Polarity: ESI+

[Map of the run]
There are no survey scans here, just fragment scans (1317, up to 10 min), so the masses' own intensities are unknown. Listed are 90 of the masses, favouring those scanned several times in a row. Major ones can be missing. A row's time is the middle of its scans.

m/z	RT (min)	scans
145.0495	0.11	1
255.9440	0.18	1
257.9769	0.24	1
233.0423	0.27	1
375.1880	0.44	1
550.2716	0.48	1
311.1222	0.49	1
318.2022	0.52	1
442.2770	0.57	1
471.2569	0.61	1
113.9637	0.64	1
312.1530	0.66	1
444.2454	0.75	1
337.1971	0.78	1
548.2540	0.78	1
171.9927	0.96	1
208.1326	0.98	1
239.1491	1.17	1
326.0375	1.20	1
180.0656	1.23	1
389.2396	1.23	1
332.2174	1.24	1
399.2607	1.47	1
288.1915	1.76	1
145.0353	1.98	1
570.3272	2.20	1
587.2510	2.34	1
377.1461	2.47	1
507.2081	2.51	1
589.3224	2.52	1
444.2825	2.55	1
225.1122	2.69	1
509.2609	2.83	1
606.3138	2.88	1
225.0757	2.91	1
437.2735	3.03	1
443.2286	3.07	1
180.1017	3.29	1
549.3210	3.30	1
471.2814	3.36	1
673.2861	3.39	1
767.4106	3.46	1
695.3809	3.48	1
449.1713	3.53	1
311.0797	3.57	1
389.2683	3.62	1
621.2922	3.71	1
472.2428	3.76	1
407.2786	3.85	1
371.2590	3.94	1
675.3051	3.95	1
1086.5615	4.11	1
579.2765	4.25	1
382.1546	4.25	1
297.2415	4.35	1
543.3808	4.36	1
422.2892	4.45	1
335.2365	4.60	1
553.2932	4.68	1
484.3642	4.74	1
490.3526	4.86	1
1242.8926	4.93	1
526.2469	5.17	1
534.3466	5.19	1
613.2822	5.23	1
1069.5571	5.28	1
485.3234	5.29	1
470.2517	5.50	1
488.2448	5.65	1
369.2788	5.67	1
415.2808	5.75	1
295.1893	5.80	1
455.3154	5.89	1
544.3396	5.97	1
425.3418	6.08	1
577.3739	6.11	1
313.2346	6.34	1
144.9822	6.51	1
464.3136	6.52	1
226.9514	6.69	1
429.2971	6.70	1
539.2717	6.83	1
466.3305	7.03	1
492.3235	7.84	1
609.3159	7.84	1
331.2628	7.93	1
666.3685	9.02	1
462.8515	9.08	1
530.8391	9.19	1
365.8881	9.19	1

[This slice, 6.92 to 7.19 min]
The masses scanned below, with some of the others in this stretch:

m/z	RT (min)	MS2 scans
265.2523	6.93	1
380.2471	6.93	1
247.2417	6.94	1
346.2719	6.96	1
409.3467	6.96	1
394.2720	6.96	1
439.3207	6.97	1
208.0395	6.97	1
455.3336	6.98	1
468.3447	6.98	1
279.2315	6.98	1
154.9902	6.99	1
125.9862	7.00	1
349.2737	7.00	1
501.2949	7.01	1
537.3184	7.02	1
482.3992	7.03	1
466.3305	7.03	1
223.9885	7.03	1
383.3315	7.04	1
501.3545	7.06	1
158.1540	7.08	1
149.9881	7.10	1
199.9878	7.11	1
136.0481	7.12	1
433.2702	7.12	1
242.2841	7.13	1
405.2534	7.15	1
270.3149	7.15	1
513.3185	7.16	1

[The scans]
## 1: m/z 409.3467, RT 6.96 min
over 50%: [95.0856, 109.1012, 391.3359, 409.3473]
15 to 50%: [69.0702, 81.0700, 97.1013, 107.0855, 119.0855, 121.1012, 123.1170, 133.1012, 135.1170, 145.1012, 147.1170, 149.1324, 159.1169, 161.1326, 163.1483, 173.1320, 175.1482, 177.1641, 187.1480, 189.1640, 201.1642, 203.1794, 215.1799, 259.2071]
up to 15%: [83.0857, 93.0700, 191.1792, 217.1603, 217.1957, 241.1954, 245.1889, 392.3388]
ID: The ion is C29H45O+.
Annotated peaks:
- 69.0702 = C5H9+
- 81.0700 = C6H9+
- 83.0857 = C6H11+
- 93.0700 = C7H9+
- 95.0856 = C7H11+
- 97.1013 = C7H13+
- 107.0855 = C8H11+
- 109.1012 = C8H13+
- 119.0855 = C9H11+
- 121.1012 = C9H13+
- 123.1170 = C9H15+
- 133.1012 = C10H13+
- 135.1170 = C10H15+
- 145.1012 = C11H13+
- 147.1170 = C11H15+
- 149.1324 = C11H17+
- 159.1169 = C12H15+
- 161.1326 = C12H17+
- 163.1483 = C12H19+
- 173.1320 = C13H17+
- 175.1482 = C13H19+
- 177.1641 = C13H21+
- 187.1480 = C14H19+
- 189.1640 = C14H21+
- 191.1792 = C14H23+
- 201.1642 = C15H21+
- 203.1794 = C15H23+
- 215.1799 = C16H23+
- 217.1957 = C16H25+
- 241.1954 = C18H25+
- 245.1889 = C17H25O+
- 259.2071 = C18H27O+
- 391.3359 = C29H43+ (H2O lost)
- 409.3473 = C29H45O+ precursor

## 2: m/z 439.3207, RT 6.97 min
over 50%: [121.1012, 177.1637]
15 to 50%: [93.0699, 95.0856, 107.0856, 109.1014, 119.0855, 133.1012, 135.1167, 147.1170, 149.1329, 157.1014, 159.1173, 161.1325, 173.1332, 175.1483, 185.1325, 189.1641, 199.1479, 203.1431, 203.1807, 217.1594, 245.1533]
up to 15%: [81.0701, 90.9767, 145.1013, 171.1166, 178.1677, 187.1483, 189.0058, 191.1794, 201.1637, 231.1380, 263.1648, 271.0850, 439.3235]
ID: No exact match. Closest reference: 3-Hydroxy-11-ursen-28,13-olide, CC1CCC23CCC4(C)C5(C)CCC6C(C)(C)C(O)CCC6(C)C5C=CC4(OC2=O)C3C1C ([M+H-H2O]+ 437.3414), shifted by +1.9793 (+O -CH2). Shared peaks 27, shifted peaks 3. That gives C29H43O3+. The formula is firmer than the structure.
Annotated peaks:
- 81.0701 = C6H9+
- 93.0699 = C7H9+
- 95.0856 = C7H11+
- 107.0856 = C8H11+
- 109.1014 = C8H13+
- 119.0855 = C9H11+
- 121.1012 = C9H13+
- 133.1012 = C10H13+
- 135.1167 = C10H15+
- 145.1013 = C11H13+
- 147.1170 = C11H15+
- 149.1329 = C11H17+
- 157.1014 = C12H13+
- 159.1173 = C12H15+
- 161.1325 = C12H17+
- 171.1166 = C13H15+
- 173.1332 = C13H17+
- 175.1483 = C13H19+
- 177.1637 = C13H21+
- 185.1325 = C14H17+
- 187.1483 = C14H19+
- 189.1641 = C14H21+
- 191.1794 = C14H23+
- 199.1479 = C15H19+
- 201.1637 = C15H21+
- 203.1431 = C14H19O+
- 217.1594 = C15H21O+
- 231.1380 = C15H19O2+
- 439.3235 = C29H43O3+ precursor

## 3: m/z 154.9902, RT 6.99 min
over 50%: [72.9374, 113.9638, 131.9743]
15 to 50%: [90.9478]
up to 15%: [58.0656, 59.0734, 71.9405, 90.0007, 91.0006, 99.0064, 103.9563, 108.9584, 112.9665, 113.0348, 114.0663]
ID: Likely inorganic or metal-containing ion.

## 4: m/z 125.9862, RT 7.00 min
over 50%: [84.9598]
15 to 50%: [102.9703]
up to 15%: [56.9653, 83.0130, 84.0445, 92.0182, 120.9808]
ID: Likely calcium adduct ion: CaC3H4NO2+.

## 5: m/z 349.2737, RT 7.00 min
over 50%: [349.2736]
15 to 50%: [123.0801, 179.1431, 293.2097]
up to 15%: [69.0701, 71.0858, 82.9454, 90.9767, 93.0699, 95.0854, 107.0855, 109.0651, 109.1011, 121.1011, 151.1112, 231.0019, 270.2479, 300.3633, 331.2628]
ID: Likely formula C22H36O3 ([M+H]+, ion C22H37O3+).
Chance of each structure for C22H36O3 [M+H]+:
- 12,15-Epoxy-13,14-dimethyleicosa-10,12,14-trienoic acid, CCCCCc1oc(C=CCCCCCCCCC(=O)O)c(C)c1C (0.23)
- not listed (0.77)
Annotated peaks:
- 69.0701 = C5H9+
- 71.0858 = C5H11+
- 93.0699 = C7H9+
- 95.0854 = C7H11+
- 107.0855 = C8H11+
- 109.0651 = C7H9O+
- 109.1011 = C8H13+
- 121.1011 = C9H13+
- 123.0801 = C8H11O+
- 151.1112 = C10H15O+
- 179.1431 = C12H19O+
- 331.2628 = C22H35O2+ (H2O lost)
- 349.2736 = C22H37O3+ precursor

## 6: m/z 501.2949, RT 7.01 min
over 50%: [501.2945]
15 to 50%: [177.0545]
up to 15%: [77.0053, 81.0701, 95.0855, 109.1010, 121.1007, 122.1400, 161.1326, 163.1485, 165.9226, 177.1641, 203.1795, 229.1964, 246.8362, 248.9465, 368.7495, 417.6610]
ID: Tentative composition C24H47NaO7P+. Another ion of the same compound would help confirm this.
Annotated peaks:
- 81.0701 = C6H9+
- 95.0855 = C7H11+
- 109.1010 = C8H13+
- 121.1007 = C9H13+
- 161.1326 = C12H17+
- 163.1485 = C12H19+
- 177.0545 = C10H9O3+
- 177.1641 = C13H21+
- 203.1795 = C15H23+
- 229.1964 = C17H25+
- 501.2945 = C24H47NaO7P+ precursor

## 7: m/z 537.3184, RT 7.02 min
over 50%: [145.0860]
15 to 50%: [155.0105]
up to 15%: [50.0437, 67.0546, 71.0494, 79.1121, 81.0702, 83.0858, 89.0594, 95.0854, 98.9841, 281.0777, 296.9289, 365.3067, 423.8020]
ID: Tentative composition C26H50O9P+.
Annotated peaks:
- 71.0494 = C4H7O+
- 95.0854 = C7H11+
- 145.0860 = C7H13O3+
- 155.0105 = C3H8O5P+
- 281.0777 = C10H18O7P+
- 365.3067 = C23H41O3+

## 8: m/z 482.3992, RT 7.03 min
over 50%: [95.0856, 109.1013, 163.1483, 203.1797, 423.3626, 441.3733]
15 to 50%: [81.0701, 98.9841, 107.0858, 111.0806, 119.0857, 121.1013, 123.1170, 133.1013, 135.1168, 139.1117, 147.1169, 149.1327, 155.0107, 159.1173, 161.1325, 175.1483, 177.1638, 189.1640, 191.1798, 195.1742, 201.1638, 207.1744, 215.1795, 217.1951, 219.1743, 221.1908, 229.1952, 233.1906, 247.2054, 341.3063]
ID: The ion is C32H52NO2+. Another ion of the same compound would help confirm this.
Annotated peaks:
- 81.0701 = C6H9+
- 95.0856 = C7H11+
- 107.0858 = C8H11+
- 109.1013 = C8H13+
- 111.0806 = C7H11O+
- 119.0857 = C9H11+
- 121.1013 = C9H13+
- 123.1170 = C9H15+
- 133.1013 = C10H13+
- 135.1168 = C10H15+
- 139.1117 = C9H15O+
- 147.1169 = C11H15+
- 149.1327 = C11H17+
- 159.1173 = C12H15+
- 161.1325 = C12H17+
- 163.1483 = C12H19+
- 175.1483 = C13H19+
- 177.1638 = C13H21+
- 189.1640 = C14H21+
- 191.1798 = C14H23+
- 195.1742 = C13H23O+
- 201.1638 = C15H21+
- 203.1797 = C15H23+
- 207.1744 = C14H23O+
- 215.1795 = C16H23+
- 217.1951 = C16H25+
- 219.1743 = C15H23O+
- 221.1908 = C15H25O+
- 229.1952 = C17H25+
- 233.1906 = C16H25O+
- 247.2054 = C17H27O+
- 341.3063 = C24H39N+•
- 423.3626 = C30H47O+ (C2H5NO lost)
- 441.3733 = C30H49O2+ (C2H3N lost)

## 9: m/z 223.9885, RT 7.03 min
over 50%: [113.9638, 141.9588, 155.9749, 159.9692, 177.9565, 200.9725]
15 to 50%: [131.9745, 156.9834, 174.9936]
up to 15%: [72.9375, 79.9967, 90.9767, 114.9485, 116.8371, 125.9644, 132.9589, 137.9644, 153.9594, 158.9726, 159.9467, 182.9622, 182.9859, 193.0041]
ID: Likely inorganic or metal-containing ion.

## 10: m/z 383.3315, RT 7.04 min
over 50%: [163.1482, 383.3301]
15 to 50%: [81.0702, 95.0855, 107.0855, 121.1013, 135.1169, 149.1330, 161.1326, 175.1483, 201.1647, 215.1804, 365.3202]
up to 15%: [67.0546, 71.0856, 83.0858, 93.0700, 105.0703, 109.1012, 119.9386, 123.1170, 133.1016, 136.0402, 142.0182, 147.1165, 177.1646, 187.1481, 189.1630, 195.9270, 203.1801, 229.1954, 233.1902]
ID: The ion is C27H43O+.
Annotated peaks:
- 67.0546 = C5H7+
- 71.0856 = C5H11+
- 81.0702 = C6H9+
- 83.0858 = C6H11+
- 93.0700 = C7H9+
- 95.0855 = C7H11+
- 105.0703 = C8H9+
- 107.0855 = C8H11+
- 109.1012 = C8H13+
- 121.1013 = C9H13+
- 123.1170 = C9H15+
- 133.1016 = C10H13+
- 135.1169 = C10H15+
- 147.1165 = C11H15+
- 149.1330 = C11H17+
- 161.1326 = C12H17+
- 163.1482 = C12H19+
- 175.1483 = C13H19+
- 177.1646 = C13H21+
- 187.1481 = C14H19+
- 189.1630 = C14H21+
- 201.1647 = C15H21+
- 203.1801 = C15H23+
- 215.1804 = C16H23+
- 229.1954 = C17H25+
- 233.1902 = C16H25O+
- 365.3202 = C27H41+ (H2O lost)
- 383.3301 = C27H43O+ precursor

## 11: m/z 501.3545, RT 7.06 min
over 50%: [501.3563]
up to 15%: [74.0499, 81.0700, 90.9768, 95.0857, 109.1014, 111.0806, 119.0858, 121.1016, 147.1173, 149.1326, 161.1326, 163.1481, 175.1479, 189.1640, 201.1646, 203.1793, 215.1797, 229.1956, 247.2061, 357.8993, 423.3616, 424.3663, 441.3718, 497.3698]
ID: Likely formula C29H50O5 ([M+Na]+, ion C29H50NaO5+). Class: Prenol lipids. Another ion of the same compound would help confirm this.
Annotated peaks:
- 81.0700 = C6H9+
- 95.0857 = C7H11+
- 109.1014 = C8H13+
- 111.0806 = C7H11O+
- 119.0858 = C9H11+
- 121.1016 = C9H13+
- 147.1173 = C11H15+
- 149.1326 = C11H17+
- 161.1326 = C12H17+
- 163.1481 = C12H19+
- 175.1479 = C13H19+
- 189.1640 = C14H21+
- 201.1646 = C15H21+
- 203.1793 = C15H23+
- 215.1797 = C16H23+
- 229.1956 = C17H25+
- 247.2061 = C17H27O+
- 423.3616 = C28H48NaO+ (CH2O4 lost)
- 501.3563 = C29H50NaO5+ precursor

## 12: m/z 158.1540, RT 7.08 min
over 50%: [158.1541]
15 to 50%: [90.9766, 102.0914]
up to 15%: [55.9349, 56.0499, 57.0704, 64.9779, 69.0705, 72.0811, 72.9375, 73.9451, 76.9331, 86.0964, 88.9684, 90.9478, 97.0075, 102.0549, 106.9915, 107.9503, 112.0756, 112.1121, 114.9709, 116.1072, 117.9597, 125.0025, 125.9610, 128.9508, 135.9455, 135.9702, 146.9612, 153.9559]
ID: Likely formula C9H19NO ([M+H]+, ion C9H20NO+).

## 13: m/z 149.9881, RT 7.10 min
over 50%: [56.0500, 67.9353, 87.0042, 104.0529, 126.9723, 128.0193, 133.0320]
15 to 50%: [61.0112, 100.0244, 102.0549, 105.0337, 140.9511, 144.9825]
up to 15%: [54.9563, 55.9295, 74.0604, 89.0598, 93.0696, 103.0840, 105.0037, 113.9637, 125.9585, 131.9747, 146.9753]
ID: Not annotated.

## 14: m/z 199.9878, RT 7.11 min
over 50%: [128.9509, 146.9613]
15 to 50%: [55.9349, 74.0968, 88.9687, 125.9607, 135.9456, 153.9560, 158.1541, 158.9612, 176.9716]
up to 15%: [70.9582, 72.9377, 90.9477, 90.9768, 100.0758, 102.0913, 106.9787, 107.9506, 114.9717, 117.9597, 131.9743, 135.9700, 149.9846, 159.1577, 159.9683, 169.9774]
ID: Likely inorganic or metal-containing ion.

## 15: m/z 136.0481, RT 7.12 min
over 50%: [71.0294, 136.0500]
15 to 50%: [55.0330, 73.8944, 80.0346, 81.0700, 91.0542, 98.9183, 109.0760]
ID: Tentative composition C4H7N3NaO+. Another ion of the same compound would help confirm this.

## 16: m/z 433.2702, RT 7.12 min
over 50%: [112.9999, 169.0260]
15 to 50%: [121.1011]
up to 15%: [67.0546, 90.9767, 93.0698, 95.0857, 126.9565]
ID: Likely formula C22H41O6P ([M+H]+, ion C22H42O6P+). A better scan would help confirm this.
Chance of each structure for C22H41O6P [M+H]+:
- CCCCCCCCC=CCCCCCCCC(=O)OCC1COP(=O)(OC)O1 (0.21)
- CCCCCC=CCC=CCCCCCCC=COCC(O)COP(=O)(O)OC (in silico) (0.07)
- not listed (0.72)
Annotated peaks:
- 67.0546 = C5H7+
- 93.0698 = C7H9+
- 95.0857 = C7H11+
- 112.9999 = CH6O4P+
- 121.1011 = C9H13+
- 169.0260 = C4H10O5P+

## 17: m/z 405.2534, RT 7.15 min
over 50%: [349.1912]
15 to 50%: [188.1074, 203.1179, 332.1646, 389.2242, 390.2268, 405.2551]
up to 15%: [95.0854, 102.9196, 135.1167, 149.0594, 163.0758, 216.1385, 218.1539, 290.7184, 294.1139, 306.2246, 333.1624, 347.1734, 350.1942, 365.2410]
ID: Tentative composition C26H33N2O2+.
Annotated peaks:
- 95.0854 = C7H11+
- 135.1167 = C10H15+
- 149.0594 = C9H9O2+
- 163.0758 = C10H11O2+
- 188.1074 = C12H14NO+
- 203.1179 = C12H15N2O+
- 216.1385 = C14H18NO+
- 218.1539 = C14H20NO+
- 332.1646 = C22H22NO2+ (C4H11N lost)
- 349.1912 = C22H25N2O2+ (C4H8 lost)
- 389.2242 = C25H29N2O2+ (CH4 lost)
- 405.2551 = C26H33N2O2+ precursor

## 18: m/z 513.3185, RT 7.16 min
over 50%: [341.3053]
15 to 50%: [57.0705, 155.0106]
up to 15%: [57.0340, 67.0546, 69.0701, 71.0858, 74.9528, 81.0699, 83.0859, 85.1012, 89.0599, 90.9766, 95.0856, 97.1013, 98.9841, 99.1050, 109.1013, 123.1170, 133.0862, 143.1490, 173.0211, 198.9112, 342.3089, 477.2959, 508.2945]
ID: Probably LPG 18:0, C24H49O9P, as [M+H]+.
Annotated peaks:
- 57.0705 = C4H9+
- 71.0858 = C5H11+
- 85.1012 = C6H13+
- 95.0856 = C7H11+
- 98.9841 = H4O4P+
- 109.1013 = C8H13+
- 155.0106 = C3H8O5P+
- 341.3053 = C21H41O3+

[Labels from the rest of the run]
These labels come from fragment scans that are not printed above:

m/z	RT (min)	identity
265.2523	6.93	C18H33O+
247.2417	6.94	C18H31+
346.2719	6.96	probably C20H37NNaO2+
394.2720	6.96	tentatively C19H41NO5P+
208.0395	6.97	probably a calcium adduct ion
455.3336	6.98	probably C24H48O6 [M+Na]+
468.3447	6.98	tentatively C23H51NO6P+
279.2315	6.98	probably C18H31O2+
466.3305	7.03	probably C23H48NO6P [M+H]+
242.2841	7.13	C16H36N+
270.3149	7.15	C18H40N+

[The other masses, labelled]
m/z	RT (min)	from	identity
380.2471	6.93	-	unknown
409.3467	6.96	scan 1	C29H45O+
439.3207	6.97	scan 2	C29H43O3+
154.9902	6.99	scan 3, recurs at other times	probably an inorganic or metal-containing ion (perhaps background, or a peak's tail)
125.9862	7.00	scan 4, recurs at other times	probably a calcium adduct ion (perhaps background, or a peak's tail)
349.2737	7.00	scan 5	probably C22H36O3 [M+H]+
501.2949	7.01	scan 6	tentatively C24H47NaO7P+
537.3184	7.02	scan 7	tentatively C26H50O9P+
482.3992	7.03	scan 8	probably C32H52NO2+
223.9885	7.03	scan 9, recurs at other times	probably an inorganic or metal-containing ion (perhaps background, or a peak's tail)
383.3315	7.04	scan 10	C27H43O+
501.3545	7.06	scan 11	probably C29H50O5 [M+Na]+
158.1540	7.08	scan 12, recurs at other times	probably C9H19NO [M+H]+ (perhaps background, or a peak's tail)
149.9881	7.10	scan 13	unknown
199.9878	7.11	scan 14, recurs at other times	probably an inorganic or metal-containing ion (perhaps background, or a peak's tail)
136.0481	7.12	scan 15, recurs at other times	tentatively C4H7N3NaO+ (perhaps background, or a peak's tail)
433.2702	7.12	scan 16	probably C22H41O6P [M+H]+
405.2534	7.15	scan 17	tentatively C26H33N2O2+
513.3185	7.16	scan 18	likely LPG 18:0, C24H49O9P [M+H]+